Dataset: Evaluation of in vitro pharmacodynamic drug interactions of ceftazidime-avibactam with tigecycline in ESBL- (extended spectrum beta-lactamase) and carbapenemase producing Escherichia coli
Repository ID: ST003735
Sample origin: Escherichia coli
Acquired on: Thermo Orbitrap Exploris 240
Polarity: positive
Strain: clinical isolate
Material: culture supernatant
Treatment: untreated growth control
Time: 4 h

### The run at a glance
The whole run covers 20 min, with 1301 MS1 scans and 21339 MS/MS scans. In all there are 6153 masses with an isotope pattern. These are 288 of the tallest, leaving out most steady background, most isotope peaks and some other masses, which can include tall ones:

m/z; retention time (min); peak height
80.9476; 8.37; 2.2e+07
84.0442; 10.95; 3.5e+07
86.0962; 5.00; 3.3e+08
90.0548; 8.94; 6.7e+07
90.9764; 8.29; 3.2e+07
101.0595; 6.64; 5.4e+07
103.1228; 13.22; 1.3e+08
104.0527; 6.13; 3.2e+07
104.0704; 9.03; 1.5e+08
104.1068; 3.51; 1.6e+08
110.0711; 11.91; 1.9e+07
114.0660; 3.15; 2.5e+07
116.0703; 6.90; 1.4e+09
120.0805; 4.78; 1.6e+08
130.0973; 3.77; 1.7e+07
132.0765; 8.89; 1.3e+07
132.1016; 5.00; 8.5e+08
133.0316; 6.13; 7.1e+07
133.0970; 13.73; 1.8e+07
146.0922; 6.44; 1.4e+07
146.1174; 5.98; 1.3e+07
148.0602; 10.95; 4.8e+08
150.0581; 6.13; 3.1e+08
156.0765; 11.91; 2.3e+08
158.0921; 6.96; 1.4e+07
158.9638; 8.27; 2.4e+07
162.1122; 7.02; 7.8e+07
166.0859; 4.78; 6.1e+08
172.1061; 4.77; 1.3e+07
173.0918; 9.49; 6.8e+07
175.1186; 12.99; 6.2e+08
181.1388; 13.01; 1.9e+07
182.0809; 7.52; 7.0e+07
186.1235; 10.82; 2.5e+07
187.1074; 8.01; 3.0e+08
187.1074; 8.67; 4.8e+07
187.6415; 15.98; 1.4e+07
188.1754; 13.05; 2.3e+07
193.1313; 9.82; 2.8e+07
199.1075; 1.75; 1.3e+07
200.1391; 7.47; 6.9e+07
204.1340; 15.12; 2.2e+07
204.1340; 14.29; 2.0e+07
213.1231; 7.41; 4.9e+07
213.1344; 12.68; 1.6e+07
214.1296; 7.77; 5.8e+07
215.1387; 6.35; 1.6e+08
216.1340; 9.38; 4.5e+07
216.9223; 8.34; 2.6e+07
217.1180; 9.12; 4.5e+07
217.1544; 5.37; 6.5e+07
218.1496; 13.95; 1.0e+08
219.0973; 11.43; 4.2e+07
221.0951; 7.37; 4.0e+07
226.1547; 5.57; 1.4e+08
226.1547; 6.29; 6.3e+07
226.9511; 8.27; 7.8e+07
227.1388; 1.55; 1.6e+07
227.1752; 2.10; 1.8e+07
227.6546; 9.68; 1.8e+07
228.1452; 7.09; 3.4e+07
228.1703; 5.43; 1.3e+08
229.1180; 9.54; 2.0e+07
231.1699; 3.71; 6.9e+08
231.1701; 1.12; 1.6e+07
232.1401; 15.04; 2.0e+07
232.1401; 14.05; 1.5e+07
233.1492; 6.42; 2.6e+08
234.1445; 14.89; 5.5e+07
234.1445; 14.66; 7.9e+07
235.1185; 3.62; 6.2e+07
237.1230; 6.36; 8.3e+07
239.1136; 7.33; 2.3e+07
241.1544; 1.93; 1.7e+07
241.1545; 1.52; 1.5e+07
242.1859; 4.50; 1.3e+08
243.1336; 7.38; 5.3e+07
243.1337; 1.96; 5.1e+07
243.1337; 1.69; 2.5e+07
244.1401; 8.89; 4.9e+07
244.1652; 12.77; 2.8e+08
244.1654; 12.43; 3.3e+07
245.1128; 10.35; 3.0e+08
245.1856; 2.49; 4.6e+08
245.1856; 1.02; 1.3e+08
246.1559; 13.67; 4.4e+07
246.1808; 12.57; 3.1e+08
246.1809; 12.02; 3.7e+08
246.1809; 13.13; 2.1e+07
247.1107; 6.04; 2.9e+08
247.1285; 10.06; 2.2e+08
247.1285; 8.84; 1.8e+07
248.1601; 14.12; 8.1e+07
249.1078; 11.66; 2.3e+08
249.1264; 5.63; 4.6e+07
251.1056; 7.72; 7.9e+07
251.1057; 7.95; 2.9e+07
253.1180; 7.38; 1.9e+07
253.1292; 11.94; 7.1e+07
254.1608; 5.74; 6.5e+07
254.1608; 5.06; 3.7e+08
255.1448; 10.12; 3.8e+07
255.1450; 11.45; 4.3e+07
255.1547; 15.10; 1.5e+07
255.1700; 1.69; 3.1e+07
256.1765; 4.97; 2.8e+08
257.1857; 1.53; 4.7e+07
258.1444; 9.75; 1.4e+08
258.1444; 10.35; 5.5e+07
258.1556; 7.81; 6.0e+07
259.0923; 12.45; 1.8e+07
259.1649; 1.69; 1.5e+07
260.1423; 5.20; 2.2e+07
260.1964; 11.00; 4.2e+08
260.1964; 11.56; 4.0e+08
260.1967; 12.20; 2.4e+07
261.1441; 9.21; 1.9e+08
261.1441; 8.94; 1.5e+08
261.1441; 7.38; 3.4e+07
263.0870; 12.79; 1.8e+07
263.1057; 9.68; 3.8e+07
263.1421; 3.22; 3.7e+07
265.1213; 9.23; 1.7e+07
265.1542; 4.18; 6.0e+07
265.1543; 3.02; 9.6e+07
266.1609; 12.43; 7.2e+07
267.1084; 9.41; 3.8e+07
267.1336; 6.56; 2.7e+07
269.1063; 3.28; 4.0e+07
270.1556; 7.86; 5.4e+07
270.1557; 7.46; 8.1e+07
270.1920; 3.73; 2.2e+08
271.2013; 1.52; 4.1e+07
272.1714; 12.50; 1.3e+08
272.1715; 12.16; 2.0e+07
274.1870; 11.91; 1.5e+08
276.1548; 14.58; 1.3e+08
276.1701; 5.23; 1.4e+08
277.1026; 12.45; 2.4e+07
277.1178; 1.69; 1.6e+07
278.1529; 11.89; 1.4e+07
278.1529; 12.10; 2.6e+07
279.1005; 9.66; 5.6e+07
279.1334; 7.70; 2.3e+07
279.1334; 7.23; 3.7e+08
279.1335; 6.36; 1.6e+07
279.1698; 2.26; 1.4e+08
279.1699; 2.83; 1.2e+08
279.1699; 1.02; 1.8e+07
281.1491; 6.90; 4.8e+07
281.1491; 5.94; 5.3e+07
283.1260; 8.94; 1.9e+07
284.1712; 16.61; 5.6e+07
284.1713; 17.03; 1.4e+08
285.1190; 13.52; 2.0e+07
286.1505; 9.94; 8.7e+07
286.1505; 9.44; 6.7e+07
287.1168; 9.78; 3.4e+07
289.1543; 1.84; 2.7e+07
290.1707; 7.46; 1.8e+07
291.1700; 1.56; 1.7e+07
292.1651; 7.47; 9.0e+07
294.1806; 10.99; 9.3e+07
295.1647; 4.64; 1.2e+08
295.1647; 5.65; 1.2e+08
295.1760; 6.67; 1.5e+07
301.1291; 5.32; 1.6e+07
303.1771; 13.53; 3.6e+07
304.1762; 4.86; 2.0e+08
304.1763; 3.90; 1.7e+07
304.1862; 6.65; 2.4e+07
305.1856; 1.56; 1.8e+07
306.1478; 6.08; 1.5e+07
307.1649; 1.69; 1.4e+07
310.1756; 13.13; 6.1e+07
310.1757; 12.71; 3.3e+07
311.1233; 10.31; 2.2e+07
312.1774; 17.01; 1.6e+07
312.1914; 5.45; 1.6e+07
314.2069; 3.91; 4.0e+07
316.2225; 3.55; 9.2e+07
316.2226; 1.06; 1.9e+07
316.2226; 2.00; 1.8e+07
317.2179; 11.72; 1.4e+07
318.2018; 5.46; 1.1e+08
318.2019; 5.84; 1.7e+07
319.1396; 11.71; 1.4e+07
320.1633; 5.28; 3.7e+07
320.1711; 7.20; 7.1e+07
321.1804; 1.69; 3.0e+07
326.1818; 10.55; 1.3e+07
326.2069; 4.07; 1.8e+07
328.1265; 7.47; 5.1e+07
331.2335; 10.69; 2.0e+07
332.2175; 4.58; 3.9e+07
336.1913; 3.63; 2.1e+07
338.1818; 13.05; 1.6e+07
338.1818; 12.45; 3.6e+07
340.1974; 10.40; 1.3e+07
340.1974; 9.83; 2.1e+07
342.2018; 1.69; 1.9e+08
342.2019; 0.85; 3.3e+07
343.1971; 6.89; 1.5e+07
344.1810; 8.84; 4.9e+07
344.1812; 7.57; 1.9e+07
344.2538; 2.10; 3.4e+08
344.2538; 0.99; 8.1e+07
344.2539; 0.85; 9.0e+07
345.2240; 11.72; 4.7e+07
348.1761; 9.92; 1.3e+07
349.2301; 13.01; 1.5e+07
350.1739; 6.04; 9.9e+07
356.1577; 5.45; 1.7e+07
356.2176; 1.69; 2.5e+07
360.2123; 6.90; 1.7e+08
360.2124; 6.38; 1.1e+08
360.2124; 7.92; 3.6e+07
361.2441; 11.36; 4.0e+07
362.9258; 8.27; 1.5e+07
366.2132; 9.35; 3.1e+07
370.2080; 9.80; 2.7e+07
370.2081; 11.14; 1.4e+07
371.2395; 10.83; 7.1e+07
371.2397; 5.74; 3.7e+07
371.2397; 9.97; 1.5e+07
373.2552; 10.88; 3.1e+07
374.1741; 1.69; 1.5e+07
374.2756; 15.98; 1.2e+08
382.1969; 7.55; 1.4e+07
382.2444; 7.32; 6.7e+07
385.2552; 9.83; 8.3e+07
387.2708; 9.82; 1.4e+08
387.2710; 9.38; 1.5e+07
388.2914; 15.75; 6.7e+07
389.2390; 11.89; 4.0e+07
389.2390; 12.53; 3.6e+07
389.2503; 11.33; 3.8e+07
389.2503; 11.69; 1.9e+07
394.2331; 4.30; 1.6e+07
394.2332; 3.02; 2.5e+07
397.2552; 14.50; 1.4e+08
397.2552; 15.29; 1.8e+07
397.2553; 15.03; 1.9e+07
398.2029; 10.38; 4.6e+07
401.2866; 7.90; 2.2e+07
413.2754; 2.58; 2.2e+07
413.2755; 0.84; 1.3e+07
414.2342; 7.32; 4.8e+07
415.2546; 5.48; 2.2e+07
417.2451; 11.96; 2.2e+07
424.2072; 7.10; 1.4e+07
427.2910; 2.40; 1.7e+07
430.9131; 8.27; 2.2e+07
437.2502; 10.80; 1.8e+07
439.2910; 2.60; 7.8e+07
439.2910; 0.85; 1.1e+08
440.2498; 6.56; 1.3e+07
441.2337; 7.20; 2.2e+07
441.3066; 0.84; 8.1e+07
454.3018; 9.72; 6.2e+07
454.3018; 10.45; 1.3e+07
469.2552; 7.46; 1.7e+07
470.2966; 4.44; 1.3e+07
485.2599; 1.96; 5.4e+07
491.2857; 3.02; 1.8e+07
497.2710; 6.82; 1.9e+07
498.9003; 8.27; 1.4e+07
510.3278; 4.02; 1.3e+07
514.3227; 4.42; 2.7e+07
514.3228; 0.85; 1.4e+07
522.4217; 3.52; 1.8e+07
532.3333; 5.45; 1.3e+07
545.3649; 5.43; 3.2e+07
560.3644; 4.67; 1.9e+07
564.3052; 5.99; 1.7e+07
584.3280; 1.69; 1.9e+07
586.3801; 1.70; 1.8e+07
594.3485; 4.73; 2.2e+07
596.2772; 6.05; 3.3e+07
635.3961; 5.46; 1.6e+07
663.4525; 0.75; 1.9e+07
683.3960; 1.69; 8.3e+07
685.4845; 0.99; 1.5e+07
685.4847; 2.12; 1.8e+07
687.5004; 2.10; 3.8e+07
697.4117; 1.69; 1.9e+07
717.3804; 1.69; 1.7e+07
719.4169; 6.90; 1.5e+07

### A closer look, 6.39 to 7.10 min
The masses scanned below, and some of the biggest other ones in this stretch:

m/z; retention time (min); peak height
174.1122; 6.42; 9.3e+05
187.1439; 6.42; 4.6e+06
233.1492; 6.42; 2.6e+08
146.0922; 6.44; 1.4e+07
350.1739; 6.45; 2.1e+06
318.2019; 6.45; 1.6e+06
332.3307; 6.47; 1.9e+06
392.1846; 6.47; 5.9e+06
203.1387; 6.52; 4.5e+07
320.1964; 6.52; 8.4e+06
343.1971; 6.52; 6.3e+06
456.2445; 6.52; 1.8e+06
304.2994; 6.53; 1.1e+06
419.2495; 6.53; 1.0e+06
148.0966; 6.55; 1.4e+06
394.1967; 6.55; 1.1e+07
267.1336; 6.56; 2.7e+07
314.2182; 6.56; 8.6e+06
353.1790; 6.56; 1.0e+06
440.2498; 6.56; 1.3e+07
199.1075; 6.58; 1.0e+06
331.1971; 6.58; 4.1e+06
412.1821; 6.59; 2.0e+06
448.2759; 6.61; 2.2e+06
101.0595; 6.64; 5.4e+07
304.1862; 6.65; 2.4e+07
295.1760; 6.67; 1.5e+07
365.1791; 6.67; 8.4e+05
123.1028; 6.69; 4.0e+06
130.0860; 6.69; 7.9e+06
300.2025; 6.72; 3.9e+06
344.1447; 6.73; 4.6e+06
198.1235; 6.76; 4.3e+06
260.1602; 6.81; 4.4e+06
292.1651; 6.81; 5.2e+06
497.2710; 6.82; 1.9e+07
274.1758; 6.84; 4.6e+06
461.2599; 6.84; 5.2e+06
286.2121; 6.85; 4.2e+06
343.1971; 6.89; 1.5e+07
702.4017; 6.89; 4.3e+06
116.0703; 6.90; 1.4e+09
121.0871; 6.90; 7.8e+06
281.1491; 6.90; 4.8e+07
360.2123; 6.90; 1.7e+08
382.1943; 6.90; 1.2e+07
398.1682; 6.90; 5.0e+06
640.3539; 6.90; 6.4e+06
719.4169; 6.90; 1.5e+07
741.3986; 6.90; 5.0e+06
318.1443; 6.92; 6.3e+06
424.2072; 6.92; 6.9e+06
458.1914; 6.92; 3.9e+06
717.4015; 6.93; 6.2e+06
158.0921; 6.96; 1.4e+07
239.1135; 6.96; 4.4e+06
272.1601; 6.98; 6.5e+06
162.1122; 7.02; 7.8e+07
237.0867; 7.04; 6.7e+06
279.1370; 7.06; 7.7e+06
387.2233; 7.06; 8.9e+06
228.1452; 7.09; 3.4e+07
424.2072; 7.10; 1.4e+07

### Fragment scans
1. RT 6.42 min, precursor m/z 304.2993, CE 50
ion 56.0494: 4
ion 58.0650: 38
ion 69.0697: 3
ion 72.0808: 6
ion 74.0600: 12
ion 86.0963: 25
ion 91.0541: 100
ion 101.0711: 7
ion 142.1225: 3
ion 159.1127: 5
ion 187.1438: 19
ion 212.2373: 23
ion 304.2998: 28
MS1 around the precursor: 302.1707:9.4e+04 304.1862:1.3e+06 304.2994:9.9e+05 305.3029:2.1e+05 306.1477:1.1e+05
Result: Benzododecinium, CCCCCCCCCCCC[N+](C)(C)Cc1ccccc1 or a close isomer (C21H38N, [M]+). Class: Benzene and substituted derivatives.
Peak assignments:
- 304.2998 = precursor
- 212.2373 = C14H30N+
- 91.0541 = C7H7+
- 86.0963 = C5H12N+
- 72.0808 = C4H10N+
- 58.0650 = C3H8N+
- 56.0494 = C3H6N+

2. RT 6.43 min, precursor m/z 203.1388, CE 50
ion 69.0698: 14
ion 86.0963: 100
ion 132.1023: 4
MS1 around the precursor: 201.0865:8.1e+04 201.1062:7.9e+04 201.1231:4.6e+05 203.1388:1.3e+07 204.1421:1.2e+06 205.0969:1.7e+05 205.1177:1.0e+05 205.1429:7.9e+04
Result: Likely formula C9H18N2O3 ([M+H]+, ion C9H19N2O3+). Class: Carboxylic acids and derivatives.
Possible structures for C9H18N2O3 [M+H]+ (probability):
- Ala-Ile, CCC(C)C(NC(=O)C(C)N)C(=O)O, p=24%
- Ala-Leu, CC(C)CC(NC(=O)C(C)N)C(=O)O, p=4%
- none of these, p=72%
Peak assignments:
- 132.1023 = C6H14NO2+
- 86.0963 = C5H12N+
- 69.0698 = C5H9+

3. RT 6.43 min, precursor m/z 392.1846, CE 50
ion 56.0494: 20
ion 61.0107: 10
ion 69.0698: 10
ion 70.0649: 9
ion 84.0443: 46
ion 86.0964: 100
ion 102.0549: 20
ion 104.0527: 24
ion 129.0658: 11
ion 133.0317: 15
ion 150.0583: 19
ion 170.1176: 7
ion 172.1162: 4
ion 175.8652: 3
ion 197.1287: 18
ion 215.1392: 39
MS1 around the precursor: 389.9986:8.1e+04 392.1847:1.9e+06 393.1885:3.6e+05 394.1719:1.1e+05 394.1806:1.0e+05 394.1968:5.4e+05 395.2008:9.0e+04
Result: Likely formula C16H29N3O6S ([M+H]+, ion C16H30N3O6S+). Class: Polypeptides.
Possible structures for C16H29N3O6S [M+H]+ (probability):
- Glu-Ile-Met, CCC(C)C(NC(=O)C(N)CCC(=O)O)C(=O)NC(CCSC)C(=O)O, p=46%
- Glu-Leu-Met, CSCCC(NC(=O)C(CC(C)C)NC(=O)C(N)CCC(=O)O)C(=O)O, p=7%
- none of these, p=47%
Peak assignments:
- 215.1392 = C10H19N2O3+
- 197.1287 = C10H17N2O2+
- 170.1176 = C9H16NO2+
- 150.0583 = C5H12NO2S+
- 133.0317 = C5H9O2S+
- 129.0658 = C5H9N2O2+
- 104.0527 = C4H10NS+
- 102.0549 = C4H8NO2+
- 86.0964 = C5H12N+
- 84.0443 = C4H6NO+
- 70.0649 = C4H8N+
- 69.0698 = C5H9+
- 61.0107 = C2H5S+
- 56.0494 = C3H6N+

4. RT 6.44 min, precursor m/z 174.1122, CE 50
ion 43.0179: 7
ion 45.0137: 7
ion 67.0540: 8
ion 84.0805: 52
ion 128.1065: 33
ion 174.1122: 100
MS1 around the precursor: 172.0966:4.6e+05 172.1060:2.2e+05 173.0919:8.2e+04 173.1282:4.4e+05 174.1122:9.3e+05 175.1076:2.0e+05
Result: Likely formula C8H15NO3 ([M+H]+, ion C8H16NO3+).
Possible structures for C8H15NO3 [M+H]+ (probability):
- 1-(1-hydroxyethyl)piperidine-2-carboxylic acid, CC(O)N1CCCCC1C(=O)O, p=15%
- 1-(2-hydroxyethyl)piperidine-2-carboxylic acid, O=C(O)C1CCCCN1CCO, p=5%
- none of these, p=80%
Peak assignments:
- 174.1122 = precursor
- 128.1065 = C7H14NO+
- 84.0805 = C5H10N+
- 67.0540 = C5H7+
- 43.0179 = C2H3O+

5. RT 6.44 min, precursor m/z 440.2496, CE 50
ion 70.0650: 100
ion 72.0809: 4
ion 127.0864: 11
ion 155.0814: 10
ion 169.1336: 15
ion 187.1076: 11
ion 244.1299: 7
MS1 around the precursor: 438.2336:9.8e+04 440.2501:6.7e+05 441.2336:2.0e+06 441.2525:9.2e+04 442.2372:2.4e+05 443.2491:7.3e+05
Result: Likely formula C20H33N5O6 ([M+H]+, ion C20H34N5O6+). Class: Polypeptides.
Possible structures for C20H33N5O6 [M+H]+ (probability):
- CC(NC(=O)C1CCCN1C(=O)CNC(=O)C(NC(=O)C1CCCN1)C(C)C)C(=O)O (in silico), p=17%
- CC(NC(=O)C1CCCN1C(=O)CNC(=O)C1CCCN1C(=O)C(N)C(C)C)C(=O)O (in silico), p=3%
- none of these, p=80%
Peak assignments:
- 187.1076 = C8H15N2O3+
- 169.1336 = C9H17N2O+
- 155.0814 = C7H11N2O2+
- 127.0864 = C6H11N2O+
- 72.0809 = C4H10N+
- 70.0650 = C4H8N+

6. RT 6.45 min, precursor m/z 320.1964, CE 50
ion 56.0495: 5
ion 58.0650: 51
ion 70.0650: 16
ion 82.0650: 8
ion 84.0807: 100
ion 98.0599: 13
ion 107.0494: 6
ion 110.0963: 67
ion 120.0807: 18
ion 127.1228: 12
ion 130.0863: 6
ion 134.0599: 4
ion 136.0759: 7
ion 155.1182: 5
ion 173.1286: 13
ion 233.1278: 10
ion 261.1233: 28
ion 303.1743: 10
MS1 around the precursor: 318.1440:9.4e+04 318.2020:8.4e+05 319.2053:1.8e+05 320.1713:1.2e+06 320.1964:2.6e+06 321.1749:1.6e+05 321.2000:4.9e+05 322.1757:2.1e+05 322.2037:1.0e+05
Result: Likely formula C17H25N3O3 ([M+H]+, ion C17H26N3O3+). Class: Carboxylic acids and derivatives.
Peak assignments:
- 261.1233 = C14H17N2O3+
- 233.1278 = C13H17N2O2+
- 173.1286 = C8H17N2O2+
- 155.1182 = C8H15N2O+
- 136.0759 = C8H10NO+
- 134.0599 = C8H8NO+
- 130.0863 = C6H12NO2+
- 127.1228 = C7H15N2+
- 120.0807 = C8H10N+
- 110.0963 = C7H12N+
- 107.0494 = C7H7O+
- 98.0599 = C5H8NO+
- 84.0807 = C5H10N+
- 82.0650 = C5H8N+
- 70.0650 = C4H8N+
- 58.0650 = C3H8N+
- 56.0495 = C3H6N+

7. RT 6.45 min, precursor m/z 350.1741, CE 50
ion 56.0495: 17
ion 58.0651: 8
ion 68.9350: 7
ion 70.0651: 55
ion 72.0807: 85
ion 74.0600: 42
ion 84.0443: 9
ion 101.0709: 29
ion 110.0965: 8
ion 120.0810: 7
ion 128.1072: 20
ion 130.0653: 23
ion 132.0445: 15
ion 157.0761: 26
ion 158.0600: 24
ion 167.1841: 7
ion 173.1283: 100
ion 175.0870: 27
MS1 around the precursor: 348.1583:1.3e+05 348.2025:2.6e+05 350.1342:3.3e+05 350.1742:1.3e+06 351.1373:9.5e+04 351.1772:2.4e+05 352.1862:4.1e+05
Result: Likely formula C14H27N3O5S ([M+H]+, ion C14H28N3O5S+). Class: Carboxylic acids and derivatives.
Possible structures for C14H27N3O5S [M+H]+ (probability):
- Thr-Val-Met, CSCCC(NC(=O)C(NC(=O)C(N)C(C)O)C(C)C)C(=O)O, p=49%
- Val-Thr-Met, CSCCC(NC(=O)C(NC(=O)C(N)C(C)C)C(C)O)C(=O)O, p=3%
- none of these, p=48%
Peak assignments:
- 175.0870 = C10H11N2O+
- 173.1283 = C8H17N2O2+
- 158.0600 = C10H8NO+
- 157.0761 = C10H9N2+
- 132.0445 = C8H6NO+
- 130.0653 = C9H8N+
- 128.1072 = C7H14NO+
- 120.0810 = C8H10N+
- 110.0965 = C7H12N+
- 101.0709 = C4H9N2O+
- 84.0443 = C4H6NO+
- 74.0600 = C3H8NO+
- 72.0807 = C4H10N+
- 70.0651 = C4H8N+
- 58.0651 = C3H8N+
- 56.0495 = C3H6N+

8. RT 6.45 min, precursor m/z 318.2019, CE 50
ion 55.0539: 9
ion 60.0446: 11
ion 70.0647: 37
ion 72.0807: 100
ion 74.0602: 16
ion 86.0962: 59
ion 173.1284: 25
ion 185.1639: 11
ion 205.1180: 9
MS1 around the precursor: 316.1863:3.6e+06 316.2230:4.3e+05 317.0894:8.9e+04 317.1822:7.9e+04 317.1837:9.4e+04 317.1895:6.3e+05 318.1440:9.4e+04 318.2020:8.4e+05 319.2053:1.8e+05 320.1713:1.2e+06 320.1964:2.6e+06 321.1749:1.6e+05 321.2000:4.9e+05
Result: Likely formula C14H27N3O5 ([M+H]+, ion C14H28N3O5+).
Possible structures for C14H27N3O5 [M+H]+ (probability):
- Leu-Ser-Val, CC(C)CC(N)C(=O)NC(CO)C(=O)NC(C(=O)O)C(C)C, p=12%
- Ser-Leu-Val, CC(C)CC(NC(=O)C(N)CO)C(=O)NC(C(=O)O)C(C)C, p=4%
- none of these, p=84%
Peak assignments:
- 205.1180 = C8H17N2O4+
- 185.1639 = C10H21N2O+
- 173.1284 = C8H17N2O2+
- 86.0962 = C5H12N+
- 74.0602 = C3H8NO+
- 72.0807 = C4H10N+
- 70.0647 = C4H8N+
- 60.0446 = C2H6NO+
- 55.0539 = C4H7+

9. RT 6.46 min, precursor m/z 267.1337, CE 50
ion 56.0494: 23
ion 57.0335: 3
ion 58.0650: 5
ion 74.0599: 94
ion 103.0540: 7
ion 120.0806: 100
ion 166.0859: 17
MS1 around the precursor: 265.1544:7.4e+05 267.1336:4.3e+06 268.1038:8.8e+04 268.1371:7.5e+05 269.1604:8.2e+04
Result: [M+H]+ of C13H18N2O4. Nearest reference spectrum H-Thr-Phe-OH, CC(O)C(N)C(=O)NC(Cc1ccccc1)C(=O)O; the fit is partial, so an isomer is as likely.
Peak assignments:
- 166.0859 = C9H12NO2+
- 120.0806 = C8H10N+
- 74.0599 = C3H8NO+
- 58.0650 = C3H8N+
- 57.0335 = C3H5O+
- 56.0494 = C3H6N+

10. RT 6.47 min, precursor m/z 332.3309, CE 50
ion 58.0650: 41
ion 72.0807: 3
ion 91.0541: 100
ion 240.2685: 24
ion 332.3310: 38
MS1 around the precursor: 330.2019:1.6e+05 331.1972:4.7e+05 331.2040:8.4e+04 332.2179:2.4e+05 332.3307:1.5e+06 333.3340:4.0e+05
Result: Ion formula C23H42N+; adduct and structure open. Class: Benzene and substituted derivatives.
Peak assignments:
- 332.3310 = precursor
- 240.2685 = C16H34N+
- 91.0541 = C7H7+
- 58.0650 = C3H8N+

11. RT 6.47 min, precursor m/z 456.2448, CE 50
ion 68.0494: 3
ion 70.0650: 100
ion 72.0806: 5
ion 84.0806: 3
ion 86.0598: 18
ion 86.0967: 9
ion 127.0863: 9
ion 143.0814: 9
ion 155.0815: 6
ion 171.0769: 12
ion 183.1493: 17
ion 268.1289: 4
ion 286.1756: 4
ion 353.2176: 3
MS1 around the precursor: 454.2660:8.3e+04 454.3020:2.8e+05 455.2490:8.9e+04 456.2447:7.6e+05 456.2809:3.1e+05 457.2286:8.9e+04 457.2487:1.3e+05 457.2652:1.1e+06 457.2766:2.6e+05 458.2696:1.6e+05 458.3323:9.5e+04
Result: Likely formula C20H33N5O7 ([M+H]+, ion C20H34N5O7+). Class: Polypeptides.
Peak assignments:
- 183.1493 = C10H19N2O+
- 171.0769 = C7H11N2O3+
- 155.0815 = C7H11N2O2+
- 143.0814 = C6H11N2O2+
- 127.0863 = C6H11N2O+
- 86.0967 = C5H12N+
- 86.0598 = C4H8NO+
- 72.0806 = C4H10N+
- 70.0650 = C4H8N+

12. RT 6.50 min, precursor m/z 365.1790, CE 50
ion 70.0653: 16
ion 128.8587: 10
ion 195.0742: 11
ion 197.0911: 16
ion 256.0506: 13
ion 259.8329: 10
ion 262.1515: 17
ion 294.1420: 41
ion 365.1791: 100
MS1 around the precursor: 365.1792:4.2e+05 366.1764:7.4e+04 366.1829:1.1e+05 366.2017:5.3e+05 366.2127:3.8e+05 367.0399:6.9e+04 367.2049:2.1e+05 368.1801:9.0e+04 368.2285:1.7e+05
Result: Likely formula C15H26N4O5 ([M+Na]+, ion C15H26N4NaO5+).
Peak assignments:
- 365.1791 = precursor
- 294.1420 = C12H21N3NaO4+
- 262.1515 = C12H21N3NaO2+
- 197.0911 = C9H13N2O3+
- 195.0742 = C7H12N2NaO3+
- 70.0653 = C4H8N+

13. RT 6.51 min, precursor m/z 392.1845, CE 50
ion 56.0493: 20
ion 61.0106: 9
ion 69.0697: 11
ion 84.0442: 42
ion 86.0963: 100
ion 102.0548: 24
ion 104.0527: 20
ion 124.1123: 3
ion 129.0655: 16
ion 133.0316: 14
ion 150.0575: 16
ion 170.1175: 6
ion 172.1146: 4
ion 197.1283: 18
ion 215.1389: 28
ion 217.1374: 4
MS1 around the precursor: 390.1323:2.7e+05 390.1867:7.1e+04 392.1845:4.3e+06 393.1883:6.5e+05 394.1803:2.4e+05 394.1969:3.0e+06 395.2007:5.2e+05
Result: Likely formula C16H29N3O6S ([M+H]+, ion C16H30N3O6S+).
Possible structures for C16H29N3O6S [M+H]+ (probability):
- Glu-Ile-Met, CCC(C)C(NC(=O)C(N)CCC(=O)O)C(=O)NC(CCSC)C(=O)O, p=46%
- Glu-Leu-Met, CSCCC(NC(=O)C(CC(C)C)NC(=O)C(N)CCC(=O)O)C(=O)O, p=7%
- none of these, p=47%
Peak assignments:
- 217.1374 = C10H21N2OS+
- 215.1389 = C10H19N2O3+
- 197.1283 = C10H17N2O2+
- 172.1146 = C9H18NS+
- 170.1175 = C9H16NO2+
- 150.0575 = C5H12NO2S+
- 133.0316 = C5H9O2S+
- 129.0655 = C5H9N2O2+
- 104.0527 = C4H10NS+
- 102.0548 = C4H8NO2+
- 86.0963 = C5H12N+
- 84.0442 = C4H6NO+
- 69.0697 = C5H9+
- 61.0106 = C2H5S+
- 56.0493 = C3H6N+

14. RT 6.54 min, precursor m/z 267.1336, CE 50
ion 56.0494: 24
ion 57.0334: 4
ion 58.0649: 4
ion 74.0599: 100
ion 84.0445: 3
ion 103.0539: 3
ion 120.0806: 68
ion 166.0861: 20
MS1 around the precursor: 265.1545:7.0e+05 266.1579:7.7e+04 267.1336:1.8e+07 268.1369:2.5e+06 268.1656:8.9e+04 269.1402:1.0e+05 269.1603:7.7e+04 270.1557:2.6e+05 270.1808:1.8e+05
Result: [M+H]+, C13H18N2O4, CC(O)C(N)C(=O)NC(Cc1ccccc1)C(=O)O, H-Thr-Phe-OH [level 2].
Peak assignments:
- 166.0861 = C9H12NO2+
- 120.0806 = C8H10N+ phenylalanine immonium
- 84.0445 = C4H6NO+
- 74.0599 = C3H8NO+
- 58.0649 = C3H8N+
- 57.0334 = C3H5O+
- 56.0494 = C3H6N+

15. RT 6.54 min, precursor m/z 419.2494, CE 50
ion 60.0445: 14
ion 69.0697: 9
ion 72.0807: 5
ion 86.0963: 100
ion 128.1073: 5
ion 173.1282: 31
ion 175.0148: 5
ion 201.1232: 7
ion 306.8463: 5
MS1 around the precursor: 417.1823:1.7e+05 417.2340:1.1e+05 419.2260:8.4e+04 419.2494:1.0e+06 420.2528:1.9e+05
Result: Likely formula C18H34N4O7 ([M+H]+, ion C18H35N4O7+). Class: Polypeptides.
Peak assignments:
- 201.1232 = C9H17N2O3+
- 173.1282 = C8H17N2O2+
- 128.1073 = C7H14NO+
- 86.0963 = C5H12N+
- 72.0807 = C4H10N+
- 69.0697 = C5H9+
- 60.0445 = C2H6NO+

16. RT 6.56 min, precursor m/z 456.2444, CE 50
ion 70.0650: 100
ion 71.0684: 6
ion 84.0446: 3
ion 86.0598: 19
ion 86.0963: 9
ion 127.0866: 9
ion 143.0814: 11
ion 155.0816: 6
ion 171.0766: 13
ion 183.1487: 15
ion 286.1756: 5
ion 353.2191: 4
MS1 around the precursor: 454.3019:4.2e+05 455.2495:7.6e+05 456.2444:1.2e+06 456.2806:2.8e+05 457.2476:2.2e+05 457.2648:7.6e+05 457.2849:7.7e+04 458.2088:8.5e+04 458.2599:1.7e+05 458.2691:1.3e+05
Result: Likely formula C20H33N5O7 ([M+H]+, ion C20H34N5O7+). Class: Polypeptides.
Peak assignments:
- 286.1756 = C13H24N3O4+
- 183.1487 = C10H19N2O+
- 171.0766 = C7H11N2O3+
- 155.0816 = C7H11N2O2+
- 143.0814 = C6H11N2O2+
- 127.0866 = C6H11N2O+
- 86.0963 = C5H12N+
- 86.0598 = C4H8NO+
- 70.0650 = C4H8N+

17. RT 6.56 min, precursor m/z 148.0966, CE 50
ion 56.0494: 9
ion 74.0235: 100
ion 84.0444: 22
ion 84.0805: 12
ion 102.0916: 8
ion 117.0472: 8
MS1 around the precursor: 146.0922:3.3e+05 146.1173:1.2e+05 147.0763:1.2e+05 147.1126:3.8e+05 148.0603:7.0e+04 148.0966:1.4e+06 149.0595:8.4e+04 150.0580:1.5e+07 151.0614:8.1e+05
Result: Ion formula C6H14NO3+; adduct and structure open. Class: Carboxylic acids and derivatives.
Peak assignments:
- 102.0916 = C5H12NO+
- 84.0805 = C5H10N+
- 84.0444 = C4H6NO+
- 74.0235 = C2H4NO2+
- 56.0494 = C3H6N+

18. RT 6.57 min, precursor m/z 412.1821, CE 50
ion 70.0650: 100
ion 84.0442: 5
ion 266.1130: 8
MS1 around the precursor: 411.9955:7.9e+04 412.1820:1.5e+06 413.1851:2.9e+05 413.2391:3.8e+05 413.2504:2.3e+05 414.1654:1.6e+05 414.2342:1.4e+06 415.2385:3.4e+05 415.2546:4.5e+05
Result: Likely formula C17H25N5O7 ([M+H]+, ion C17H26N5O7+). Class: Polypeptides.
Possible structures for C17H25N5O7 [M+H]+ (probability):
- CC(NC(=O)C1CCCN1C(=O)CNC(=O)C1CCC(=O)N1)C(=O)NCC(=O)O (in silico), p=22%
- none of these, p=78%
Peak assignments:
- 266.1130 = C12H16N3O4+
- 84.0442 = C4H6NO+
- 70.0650 = C4H8N+

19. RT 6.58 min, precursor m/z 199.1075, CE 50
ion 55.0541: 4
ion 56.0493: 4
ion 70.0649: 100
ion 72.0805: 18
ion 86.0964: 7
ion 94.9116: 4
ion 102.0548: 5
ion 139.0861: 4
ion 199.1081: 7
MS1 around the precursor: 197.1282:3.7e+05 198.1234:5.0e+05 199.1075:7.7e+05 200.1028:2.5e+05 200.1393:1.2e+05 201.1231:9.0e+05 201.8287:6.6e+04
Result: Ion formula C9H15N2O3+; adduct and structure open. Class: Carboxylic acids and derivatives.
Possible structures for C9H14N2O3 [M+H]+ (probability):
- methyl 2-(pyrrolidine-2-carbonylamino)prop-2-enoate, C=C(NC(=O)C1CCCN1)C(=O)OC, p=12%
- none of these, p=88%
Peak assignments:
- 199.1081 = precursor
- 139.0861 = C7H11N2O+
- 102.0548 = C4H8NO2+
- 86.0964 = C5H12N+
- 72.0805 = C4H10N+
- 70.0649 = C4H8N+
- 56.0493 = C3H6N+

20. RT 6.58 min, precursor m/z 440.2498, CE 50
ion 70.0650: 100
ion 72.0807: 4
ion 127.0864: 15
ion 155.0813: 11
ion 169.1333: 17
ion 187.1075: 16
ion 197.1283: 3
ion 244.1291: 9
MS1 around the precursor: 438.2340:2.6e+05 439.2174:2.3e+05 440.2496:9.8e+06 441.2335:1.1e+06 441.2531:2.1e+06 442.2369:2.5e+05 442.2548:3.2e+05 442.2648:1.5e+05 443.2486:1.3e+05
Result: Likely formula C20H33N5O6 ([M+H]+, ion C20H34N5O6+). Class: Polypeptides.
Possible structures for C20H33N5O6 [M+H]+ (probability):
- CC(NC(=O)C1CCCN1C(=O)CNC(=O)C(NC(=O)C1CCCN1)C(C)C)C(=O)O (in silico), p=14%
- none of these, p=86%
Peak assignments:
- 244.1291 = C10H18N3O4+
- 187.1075 = C8H15N2O3+
- 169.1333 = C9H17N2O+
- 155.0813 = C7H11N2O2+
- 127.0864 = C6H11N2O+
- 70.0650 = C4H8N+

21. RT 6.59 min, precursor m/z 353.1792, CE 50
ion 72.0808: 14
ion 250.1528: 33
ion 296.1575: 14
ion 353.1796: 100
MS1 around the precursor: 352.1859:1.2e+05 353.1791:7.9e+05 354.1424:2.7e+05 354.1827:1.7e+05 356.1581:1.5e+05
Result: Likely formula C14H26N4O5 ([M+Na]+, ion C14H26N4NaO5+).
Possible structures for C14H26N4O5 [M+Na]+ (probability):
- CC(C)C(N)C(=O)NCC(=O)NC(C(=O)NCC(=O)O)C(C)C (in silico), p=12%
- CC(C)C(N)C(=O)NC(C(=O)NCC(=O)NCC(=O)O)C(C)C, p=7%
- CC(C)C(NC(=O)CN)C(=O)NC(C(=O)NCC(=O)O)C(C)C (in silico), p=4%
- none of these, p=77%
Peak assignments:
- 353.1796 = precursor
- 296.1575 = C12H23N3NaO4+
- 250.1528 = C11H21N3NaO2+
- 72.0808 = C4H10N+

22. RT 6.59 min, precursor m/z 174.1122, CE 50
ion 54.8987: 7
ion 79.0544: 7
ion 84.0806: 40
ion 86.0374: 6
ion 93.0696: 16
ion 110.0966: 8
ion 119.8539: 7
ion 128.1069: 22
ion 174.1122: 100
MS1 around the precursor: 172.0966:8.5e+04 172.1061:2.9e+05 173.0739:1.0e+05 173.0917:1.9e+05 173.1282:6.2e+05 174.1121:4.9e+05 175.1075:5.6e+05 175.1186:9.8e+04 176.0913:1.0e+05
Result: Likely formula C8H15NO3 ([M+H]+, ion C8H16NO3+).
Possible structures for C8H15NO3 [M+H]+ (probability):
- 2-amino-8-oxooctanoic acid, NC(CCCCCC=O)C(=O)O, p=7%
- O=C(O)C(O)CC1CCCCN1 (in silico), p=5%
- none of these, p=88%
Peak assignments:
- 174.1122 = precursor
- 128.1069 = C7H14NO+
- 110.0966 = C7H12N+
- 93.0696 = C7H9+
- 84.0806 = C5H10N+
- 79.0544 = C6H7+

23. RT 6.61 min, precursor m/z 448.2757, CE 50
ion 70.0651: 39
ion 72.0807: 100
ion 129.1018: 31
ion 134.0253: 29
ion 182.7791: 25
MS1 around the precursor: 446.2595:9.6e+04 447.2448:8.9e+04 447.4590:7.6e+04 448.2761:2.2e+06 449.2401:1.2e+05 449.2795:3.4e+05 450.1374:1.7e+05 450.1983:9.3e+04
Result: Ion formula C19H38N5O7+; adduct and structure open. Another ion of the same compound would help confirm this.
Peak assignments:
- 129.1018 = C6H13N2O+
- 72.0807 = C4H10N+
- 70.0651 = C4H8N+

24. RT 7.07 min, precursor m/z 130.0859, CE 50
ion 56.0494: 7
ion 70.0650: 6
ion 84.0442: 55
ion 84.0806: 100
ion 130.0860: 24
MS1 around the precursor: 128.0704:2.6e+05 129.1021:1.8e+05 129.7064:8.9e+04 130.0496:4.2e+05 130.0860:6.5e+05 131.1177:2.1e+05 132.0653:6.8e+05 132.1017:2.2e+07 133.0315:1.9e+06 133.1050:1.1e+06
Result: Ion formula C6H12NO2+; adduct and structure open. Class: Carboxylic acids and derivatives. Possibly formed in the source.
Peak assignments:
- 130.0860 = precursor
- 84.0806 = C5H10N+
- 84.0442 = C4H6NO+
- 70.0650 = C4H8N+
- 56.0494 = C3H6N+

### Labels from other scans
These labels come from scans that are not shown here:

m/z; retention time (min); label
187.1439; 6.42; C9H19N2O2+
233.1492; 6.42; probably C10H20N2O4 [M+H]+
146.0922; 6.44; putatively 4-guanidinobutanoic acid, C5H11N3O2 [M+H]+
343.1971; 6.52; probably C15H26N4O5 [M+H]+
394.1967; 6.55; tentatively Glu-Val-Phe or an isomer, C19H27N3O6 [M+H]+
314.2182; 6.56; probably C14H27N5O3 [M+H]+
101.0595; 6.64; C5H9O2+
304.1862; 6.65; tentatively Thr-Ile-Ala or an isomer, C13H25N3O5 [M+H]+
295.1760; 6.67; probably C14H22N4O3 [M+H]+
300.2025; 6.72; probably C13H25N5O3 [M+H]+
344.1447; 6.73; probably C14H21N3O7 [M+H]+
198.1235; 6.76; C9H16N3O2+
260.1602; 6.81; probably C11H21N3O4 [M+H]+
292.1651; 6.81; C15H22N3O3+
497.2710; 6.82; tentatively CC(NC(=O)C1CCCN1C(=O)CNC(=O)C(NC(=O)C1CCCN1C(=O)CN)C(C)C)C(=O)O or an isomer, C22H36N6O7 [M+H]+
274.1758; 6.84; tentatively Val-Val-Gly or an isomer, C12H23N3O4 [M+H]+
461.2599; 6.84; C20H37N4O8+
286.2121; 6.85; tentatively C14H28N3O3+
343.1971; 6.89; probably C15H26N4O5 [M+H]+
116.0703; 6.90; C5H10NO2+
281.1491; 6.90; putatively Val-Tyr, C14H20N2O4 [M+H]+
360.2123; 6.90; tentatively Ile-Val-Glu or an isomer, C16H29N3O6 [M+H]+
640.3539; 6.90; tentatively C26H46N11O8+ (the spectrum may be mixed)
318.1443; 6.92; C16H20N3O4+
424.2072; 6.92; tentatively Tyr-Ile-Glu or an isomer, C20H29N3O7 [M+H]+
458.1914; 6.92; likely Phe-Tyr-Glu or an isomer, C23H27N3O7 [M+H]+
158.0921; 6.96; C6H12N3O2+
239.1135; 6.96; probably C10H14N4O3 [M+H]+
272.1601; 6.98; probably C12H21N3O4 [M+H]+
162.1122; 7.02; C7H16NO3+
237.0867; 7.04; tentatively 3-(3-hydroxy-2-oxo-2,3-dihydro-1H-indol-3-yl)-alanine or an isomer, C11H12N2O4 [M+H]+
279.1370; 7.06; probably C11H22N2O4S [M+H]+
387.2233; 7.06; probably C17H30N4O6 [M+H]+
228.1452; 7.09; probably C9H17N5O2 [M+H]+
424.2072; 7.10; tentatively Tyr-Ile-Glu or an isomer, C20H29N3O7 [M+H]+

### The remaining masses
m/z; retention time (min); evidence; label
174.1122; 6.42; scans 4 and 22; probably C8H15NO3 [M+H]+
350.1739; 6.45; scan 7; probably C14H27N3O5S [M+H]+
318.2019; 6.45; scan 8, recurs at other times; probably C14H27N3O5 [M+H]+ (perhaps background, or a peak's tail)
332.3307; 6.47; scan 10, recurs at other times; C23H42N+ (perhaps background, or a peak's tail)
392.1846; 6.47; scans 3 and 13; probably C16H29N3O6S [M+H]+
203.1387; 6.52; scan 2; probably C9H18N2O3 [M+H]+
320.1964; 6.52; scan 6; probably C17H25N3O3 [M+H]+
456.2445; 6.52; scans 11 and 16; probably C20H33N5O7 [M+H]+
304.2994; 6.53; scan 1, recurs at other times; Benzododecinium or an isomer, C21H38N [M]+, usually a lab contaminant (perhaps background, or a peak's tail)
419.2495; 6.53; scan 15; probably C18H34N4O7 [M+H]+
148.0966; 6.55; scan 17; C6H14NO3+
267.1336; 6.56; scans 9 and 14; putatively H-Thr-Phe-OH, C13H18N2O4 [M+H]+
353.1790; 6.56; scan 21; probably C14H26N4O5 [M+Na]+
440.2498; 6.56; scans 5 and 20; probably C20H33N5O6 [M+H]+
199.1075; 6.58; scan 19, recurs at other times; C9H15N2O3+ (perhaps background, or a peak's tail)
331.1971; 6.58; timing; probably [M+H]+ of the molecule that gives 353.1790 (C14H26N4O5)
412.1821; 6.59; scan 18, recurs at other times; probably C17H25N5O7 [M+H]+ (perhaps background, or a peak's tail)
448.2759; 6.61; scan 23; probably C19H38N5O7+
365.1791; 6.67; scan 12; probably C15H26N4O5 [M+Na]+
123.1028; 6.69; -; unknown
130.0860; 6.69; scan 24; C6H12NO2+
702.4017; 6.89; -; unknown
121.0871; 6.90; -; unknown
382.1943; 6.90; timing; probably [M+Na]+ of the molecule that gives 360.2123 (tentatively Ile-Val-Glu or an isomer)
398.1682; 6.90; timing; probably [M+K]+ of the molecule that gives 360.2123 (tentatively Ile-Val-Glu or an isomer)
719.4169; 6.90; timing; probably [2M+H]+ of the molecule that gives 360.2123 (tentatively Ile-Val-Glu or an isomer)
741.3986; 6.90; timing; probably [2M+Na]+ of the molecule that gives 360.2123 (tentatively Ile-Val-Glu or an isomer)
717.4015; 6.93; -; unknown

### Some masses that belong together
- At 6.56 min, 2 masses probably come from one molecule, C14H26N4O5: 353.1790 [M+Na]+ and 331.1971 [M+H]+.
- At 6.90 min, 5 masses probably come from one molecule, tentatively Ile-Val-Glu or an isomer (C16H29N3O6): 360.2123 [M+H]+, 382.1943 [M+Na]+, 398.1682 [M+K]+, 719.4169 [2M+H]+ and 741.3986 [2M+Na]+.